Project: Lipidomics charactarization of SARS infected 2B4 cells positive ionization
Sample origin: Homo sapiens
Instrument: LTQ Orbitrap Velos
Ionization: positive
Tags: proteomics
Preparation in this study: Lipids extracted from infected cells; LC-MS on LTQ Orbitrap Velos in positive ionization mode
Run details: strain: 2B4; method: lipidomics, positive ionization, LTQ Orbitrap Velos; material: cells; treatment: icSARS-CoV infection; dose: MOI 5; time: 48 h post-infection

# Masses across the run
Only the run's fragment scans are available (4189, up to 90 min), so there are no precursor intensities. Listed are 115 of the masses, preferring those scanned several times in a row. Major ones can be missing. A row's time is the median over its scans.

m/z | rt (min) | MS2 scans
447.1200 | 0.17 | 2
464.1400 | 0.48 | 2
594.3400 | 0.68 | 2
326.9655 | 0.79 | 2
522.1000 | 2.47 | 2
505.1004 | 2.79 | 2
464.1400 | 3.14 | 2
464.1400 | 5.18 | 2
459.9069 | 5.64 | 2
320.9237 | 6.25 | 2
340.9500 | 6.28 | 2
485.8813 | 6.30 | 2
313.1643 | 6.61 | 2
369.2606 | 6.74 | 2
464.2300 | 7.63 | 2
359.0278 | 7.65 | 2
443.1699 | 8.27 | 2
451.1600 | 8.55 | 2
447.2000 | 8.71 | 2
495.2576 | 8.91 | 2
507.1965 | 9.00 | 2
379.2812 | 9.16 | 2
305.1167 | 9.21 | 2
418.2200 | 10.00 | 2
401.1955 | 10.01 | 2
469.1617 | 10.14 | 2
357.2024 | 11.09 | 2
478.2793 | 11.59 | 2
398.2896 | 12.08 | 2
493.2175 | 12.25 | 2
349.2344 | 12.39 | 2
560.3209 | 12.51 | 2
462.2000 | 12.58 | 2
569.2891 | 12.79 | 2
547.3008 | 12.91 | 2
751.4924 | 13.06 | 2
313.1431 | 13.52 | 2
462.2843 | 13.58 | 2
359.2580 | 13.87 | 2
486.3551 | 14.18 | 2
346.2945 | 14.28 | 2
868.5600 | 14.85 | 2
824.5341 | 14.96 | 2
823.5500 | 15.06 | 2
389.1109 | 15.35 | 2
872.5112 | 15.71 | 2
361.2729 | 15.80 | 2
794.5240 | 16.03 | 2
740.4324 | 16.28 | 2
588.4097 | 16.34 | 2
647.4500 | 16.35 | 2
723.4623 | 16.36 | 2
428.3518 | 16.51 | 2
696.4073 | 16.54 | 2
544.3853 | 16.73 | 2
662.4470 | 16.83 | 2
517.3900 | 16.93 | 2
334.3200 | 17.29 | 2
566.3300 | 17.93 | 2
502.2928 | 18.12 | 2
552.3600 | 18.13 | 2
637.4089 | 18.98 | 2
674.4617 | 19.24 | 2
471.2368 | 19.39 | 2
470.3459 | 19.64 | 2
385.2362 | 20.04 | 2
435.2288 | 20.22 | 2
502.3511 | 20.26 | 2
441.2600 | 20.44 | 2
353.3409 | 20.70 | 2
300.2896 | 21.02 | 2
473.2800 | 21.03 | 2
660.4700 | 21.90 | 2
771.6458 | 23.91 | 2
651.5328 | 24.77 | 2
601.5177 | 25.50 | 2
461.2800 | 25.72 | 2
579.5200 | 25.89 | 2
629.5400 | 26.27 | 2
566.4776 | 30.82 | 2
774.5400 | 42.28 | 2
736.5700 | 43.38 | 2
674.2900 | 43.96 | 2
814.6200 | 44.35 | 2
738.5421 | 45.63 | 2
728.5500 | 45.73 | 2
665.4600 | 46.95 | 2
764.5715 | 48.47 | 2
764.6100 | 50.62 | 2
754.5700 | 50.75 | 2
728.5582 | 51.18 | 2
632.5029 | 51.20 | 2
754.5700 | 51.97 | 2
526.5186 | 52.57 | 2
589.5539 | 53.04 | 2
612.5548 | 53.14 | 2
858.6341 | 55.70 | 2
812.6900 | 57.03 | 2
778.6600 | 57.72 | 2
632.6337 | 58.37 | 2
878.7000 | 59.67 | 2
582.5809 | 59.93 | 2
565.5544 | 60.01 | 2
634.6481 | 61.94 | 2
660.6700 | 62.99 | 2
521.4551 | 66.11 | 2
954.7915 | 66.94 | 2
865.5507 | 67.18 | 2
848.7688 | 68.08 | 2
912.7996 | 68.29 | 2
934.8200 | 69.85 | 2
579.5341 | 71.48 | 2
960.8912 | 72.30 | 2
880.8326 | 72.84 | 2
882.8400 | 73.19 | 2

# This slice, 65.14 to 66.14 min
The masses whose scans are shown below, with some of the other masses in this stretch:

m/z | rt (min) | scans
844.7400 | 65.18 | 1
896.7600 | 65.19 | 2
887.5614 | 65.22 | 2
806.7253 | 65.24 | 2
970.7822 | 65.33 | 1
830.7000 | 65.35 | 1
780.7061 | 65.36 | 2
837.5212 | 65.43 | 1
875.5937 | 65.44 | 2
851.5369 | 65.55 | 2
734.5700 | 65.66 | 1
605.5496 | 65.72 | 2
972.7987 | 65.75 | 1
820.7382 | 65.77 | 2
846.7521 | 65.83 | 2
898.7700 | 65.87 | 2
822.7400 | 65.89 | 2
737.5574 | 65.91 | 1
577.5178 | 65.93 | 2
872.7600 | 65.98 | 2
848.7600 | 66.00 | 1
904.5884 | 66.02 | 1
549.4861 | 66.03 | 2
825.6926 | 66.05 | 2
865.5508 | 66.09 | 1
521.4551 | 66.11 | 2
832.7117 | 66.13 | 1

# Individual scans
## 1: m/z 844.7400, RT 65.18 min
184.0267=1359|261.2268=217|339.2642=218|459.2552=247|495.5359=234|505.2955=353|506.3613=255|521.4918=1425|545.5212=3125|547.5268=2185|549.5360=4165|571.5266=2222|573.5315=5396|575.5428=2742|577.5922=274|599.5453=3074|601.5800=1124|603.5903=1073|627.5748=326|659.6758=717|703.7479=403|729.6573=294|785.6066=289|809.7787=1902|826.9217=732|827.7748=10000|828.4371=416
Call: Ion formula probably C53H98NO6+. A better scan would help confirm this.

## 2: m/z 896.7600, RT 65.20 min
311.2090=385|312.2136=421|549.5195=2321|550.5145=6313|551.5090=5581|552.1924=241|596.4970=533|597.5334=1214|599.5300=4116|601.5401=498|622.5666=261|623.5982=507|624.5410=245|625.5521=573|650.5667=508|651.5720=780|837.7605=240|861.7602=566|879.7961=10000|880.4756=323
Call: Ion formula probably C57H100NO6+. The selected precursor is its M+2 isotope peak.

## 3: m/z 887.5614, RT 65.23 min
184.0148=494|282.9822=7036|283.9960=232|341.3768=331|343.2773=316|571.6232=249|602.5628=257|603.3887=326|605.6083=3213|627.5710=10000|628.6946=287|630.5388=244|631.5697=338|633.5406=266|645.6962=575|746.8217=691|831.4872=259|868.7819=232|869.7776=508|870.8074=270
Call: Likely formula C45H85O13P ([M+Na]+, ion C45H85NaO13P+). Likely class: Glycerophospholipids. A better scan would help confirm this.

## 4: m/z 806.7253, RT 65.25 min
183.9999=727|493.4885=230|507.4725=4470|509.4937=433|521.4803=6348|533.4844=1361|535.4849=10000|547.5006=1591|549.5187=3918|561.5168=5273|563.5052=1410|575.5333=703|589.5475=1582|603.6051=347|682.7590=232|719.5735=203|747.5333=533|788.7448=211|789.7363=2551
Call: The ion is C50H96NO6+. A better scan would help confirm this.

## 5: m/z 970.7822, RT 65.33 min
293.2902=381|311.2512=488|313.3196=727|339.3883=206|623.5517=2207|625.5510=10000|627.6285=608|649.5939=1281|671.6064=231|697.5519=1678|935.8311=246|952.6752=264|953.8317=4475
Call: Ion formula probably C63H104NO6+.

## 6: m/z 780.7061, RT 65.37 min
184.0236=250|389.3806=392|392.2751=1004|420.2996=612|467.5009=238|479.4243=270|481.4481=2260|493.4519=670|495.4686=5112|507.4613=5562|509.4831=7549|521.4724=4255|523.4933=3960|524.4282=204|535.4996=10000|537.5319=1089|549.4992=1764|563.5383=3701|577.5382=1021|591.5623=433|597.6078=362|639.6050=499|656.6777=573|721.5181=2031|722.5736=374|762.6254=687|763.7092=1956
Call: The ion is C48H94NO6+. A better scan would help confirm this.

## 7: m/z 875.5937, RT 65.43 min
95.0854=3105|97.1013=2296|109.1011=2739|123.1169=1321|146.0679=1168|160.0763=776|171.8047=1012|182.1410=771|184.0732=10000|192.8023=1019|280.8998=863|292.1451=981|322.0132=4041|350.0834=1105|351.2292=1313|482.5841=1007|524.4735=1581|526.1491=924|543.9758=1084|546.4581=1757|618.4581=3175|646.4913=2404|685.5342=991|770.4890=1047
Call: By mass alone: 123.1169 C9H15+, 109.1011 C8H13+, 97.1013 C7H13+, 95.0854 C7H11+.

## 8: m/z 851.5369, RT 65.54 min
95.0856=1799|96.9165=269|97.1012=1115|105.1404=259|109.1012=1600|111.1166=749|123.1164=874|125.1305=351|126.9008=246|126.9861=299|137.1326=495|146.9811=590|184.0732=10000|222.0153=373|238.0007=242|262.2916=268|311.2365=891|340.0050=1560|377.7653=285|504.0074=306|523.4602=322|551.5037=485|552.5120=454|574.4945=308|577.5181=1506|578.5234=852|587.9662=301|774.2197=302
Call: By mass alone: 123.1164 C9H15+, 111.1166 C8H15+, 109.1012 C8H13+, 97.1012 C7H13+, 95.0856 C7H11+.

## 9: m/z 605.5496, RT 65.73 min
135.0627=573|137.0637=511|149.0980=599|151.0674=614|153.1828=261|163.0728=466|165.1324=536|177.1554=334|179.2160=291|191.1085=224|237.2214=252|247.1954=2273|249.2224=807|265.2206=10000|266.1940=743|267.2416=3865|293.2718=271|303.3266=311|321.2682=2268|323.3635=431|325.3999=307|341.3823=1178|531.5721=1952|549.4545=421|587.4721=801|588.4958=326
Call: Ion formula probably C39H73O4+. A better scan would help confirm this. Some main peaks are unassigned, so the spectrum may be mixed.

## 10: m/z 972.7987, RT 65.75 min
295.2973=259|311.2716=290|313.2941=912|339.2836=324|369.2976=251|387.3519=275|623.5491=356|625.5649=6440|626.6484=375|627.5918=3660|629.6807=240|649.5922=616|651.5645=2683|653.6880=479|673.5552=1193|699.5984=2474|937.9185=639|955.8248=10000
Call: Ion formula probably C63H106NO6+.

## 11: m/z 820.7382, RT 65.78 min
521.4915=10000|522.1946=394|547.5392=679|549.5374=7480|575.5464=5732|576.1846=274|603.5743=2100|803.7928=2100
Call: The ion is C51H98NO6+. A better scan would help confirm this.

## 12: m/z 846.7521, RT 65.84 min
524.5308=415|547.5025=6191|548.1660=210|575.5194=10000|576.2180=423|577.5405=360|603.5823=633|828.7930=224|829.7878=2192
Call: The ion is C53H100NO6+. A better scan would help confirm this.

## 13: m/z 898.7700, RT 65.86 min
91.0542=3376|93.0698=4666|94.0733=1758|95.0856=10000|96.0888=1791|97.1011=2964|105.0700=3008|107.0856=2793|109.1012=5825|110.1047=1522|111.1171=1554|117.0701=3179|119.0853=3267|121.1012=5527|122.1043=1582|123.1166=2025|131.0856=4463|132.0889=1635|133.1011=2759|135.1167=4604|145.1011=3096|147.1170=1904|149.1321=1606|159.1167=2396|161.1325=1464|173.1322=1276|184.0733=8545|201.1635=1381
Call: By mass alone: 135.1167 C10H15+, 121.1012 C9H13+, 109.1012 C8H13+, 95.0856 C7H11+, 93.0698 C7H9+.

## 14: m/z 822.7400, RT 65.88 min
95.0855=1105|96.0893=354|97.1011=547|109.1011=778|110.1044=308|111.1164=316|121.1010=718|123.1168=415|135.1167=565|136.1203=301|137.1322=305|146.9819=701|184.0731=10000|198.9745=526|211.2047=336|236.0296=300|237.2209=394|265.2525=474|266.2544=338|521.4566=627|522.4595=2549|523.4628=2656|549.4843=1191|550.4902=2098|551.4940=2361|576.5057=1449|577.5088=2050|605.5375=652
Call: By mass alone: 135.1167 C10H15+, 121.1010 C9H13+, 109.1011 C8H13+, 97.1011 C7H13+, 95.0855 C7H11+.

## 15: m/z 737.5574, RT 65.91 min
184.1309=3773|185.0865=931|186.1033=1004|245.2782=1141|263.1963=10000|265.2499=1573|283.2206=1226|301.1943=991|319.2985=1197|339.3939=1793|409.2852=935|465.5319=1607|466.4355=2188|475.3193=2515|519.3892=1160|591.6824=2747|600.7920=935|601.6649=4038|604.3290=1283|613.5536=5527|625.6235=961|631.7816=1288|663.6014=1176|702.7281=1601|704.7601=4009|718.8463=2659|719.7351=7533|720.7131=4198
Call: Ion formula probably C42H78N2O6P+. A better scan would help confirm this.

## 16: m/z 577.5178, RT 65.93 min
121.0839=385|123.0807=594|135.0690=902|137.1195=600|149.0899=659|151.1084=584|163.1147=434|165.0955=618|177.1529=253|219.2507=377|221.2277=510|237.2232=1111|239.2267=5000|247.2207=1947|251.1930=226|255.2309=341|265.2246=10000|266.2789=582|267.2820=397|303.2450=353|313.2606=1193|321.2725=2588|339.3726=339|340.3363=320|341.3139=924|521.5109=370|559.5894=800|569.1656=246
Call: The ion is C37H69O4+. A better scan would help confirm this. Some main peaks are unassigned, so the spectrum may be mixed.

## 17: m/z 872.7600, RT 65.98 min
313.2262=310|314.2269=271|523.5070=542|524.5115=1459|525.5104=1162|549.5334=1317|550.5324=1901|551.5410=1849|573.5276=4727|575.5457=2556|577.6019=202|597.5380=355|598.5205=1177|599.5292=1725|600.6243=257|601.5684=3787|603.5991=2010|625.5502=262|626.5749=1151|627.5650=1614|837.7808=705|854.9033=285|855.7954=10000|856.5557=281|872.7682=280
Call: Ion formula probably C55H100NO6+. The selected precursor is its M+2 isotope peak.

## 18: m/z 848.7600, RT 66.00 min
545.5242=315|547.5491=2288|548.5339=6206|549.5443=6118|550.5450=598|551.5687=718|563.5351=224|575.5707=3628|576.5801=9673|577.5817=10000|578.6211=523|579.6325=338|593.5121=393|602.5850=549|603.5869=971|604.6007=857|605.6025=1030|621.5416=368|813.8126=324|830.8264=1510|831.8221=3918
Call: Ion formula probably C53H100NO6+. The selected precursor is its M+2 isotope peak.

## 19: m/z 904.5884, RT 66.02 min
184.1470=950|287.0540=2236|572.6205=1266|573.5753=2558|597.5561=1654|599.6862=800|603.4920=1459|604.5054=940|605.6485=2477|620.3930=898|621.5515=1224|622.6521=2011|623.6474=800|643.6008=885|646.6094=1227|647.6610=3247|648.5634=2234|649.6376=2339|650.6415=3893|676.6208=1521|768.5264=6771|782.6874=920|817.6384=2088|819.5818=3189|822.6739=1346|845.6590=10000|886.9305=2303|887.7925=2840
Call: Ion formula probably C47H87NO13P+.

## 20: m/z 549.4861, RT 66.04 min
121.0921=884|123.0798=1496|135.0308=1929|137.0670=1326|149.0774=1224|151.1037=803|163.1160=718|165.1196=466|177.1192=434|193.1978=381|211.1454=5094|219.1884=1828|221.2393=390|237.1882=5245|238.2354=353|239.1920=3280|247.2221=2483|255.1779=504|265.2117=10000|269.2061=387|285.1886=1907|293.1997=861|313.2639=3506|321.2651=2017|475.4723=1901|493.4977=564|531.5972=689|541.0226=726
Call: The ion is C35H65O4+. A better scan would help confirm this. Some main peaks are unassigned, so the spectrum may be mixed.

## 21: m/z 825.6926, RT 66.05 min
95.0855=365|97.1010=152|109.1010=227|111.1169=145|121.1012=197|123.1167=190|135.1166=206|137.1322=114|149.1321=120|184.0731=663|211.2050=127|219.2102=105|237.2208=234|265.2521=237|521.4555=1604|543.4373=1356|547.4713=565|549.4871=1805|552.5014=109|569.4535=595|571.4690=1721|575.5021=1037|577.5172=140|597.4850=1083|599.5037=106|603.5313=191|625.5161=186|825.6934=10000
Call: By mass alone: 135.1166 C10H15+, 123.1167 C9H15+, 121.1012 C9H13+, 109.1010 C8H13+, 95.0855 C7H11+.

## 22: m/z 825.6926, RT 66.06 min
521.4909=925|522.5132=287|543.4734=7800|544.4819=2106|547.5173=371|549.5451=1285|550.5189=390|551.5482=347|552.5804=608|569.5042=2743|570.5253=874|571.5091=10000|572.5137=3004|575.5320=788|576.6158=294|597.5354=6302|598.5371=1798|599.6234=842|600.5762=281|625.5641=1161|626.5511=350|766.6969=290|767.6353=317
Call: Likely formula C51H94O6 ([M+Na]+, ion C51H94NaO6+). A better scan would help confirm this.

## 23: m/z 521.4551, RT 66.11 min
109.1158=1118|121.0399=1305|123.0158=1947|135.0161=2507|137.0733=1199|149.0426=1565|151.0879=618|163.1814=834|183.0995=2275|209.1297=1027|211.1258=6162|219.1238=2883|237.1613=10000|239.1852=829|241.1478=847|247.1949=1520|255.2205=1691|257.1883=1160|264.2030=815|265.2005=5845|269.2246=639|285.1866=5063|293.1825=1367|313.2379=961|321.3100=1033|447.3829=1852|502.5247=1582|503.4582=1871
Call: The ion is C33H61O4+. A better scan would help confirm this. Some main peaks are unassigned, so the spectrum may be mixed.

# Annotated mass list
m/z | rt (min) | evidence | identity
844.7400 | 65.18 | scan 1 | tentatively C53H98NO6+
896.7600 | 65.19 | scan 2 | perhaps an isotope peak of C57H100NO6+
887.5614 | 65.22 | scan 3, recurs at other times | probably C45H85O13P [M+Na]+ (perhaps background, or a peak's tail)
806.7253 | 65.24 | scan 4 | probably C50H96NO6+
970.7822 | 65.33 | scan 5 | tentatively C63H104NO6+
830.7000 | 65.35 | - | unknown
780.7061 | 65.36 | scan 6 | probably C48H94NO6+
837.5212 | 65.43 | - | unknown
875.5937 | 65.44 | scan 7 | unknown
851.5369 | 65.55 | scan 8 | unknown
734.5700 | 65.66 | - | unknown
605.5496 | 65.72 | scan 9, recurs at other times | tentatively C39H73O4+ (the spectrum may be mixed) (perhaps background, or a peak's tail)
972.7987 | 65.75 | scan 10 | tentatively C63H106NO6+
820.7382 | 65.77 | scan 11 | probably C51H98NO6+
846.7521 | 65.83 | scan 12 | probably C53H100NO6+
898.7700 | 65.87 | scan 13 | unknown
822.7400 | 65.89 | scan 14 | unknown
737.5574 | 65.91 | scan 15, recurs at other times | tentatively C42H78N2O6P+ (perhaps background, or a peak's tail)
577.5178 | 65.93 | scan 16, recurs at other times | probably C37H69O4+ (the spectrum may be mixed) (perhaps background, or a peak's tail)
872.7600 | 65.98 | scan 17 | perhaps an isotope peak of C55H100NO6+
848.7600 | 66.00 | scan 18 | perhaps an isotope peak of C53H100NO6+
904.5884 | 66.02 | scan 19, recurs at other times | tentatively C47H87NO13P+ (perhaps background, or a peak's tail)
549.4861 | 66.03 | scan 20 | probably C35H65O4+ (the spectrum may be mixed)
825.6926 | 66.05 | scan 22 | probably C51H94O6 [M+Na]+
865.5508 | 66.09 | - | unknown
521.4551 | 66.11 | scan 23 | probably C33H61O4+ (the spectrum may be mixed)
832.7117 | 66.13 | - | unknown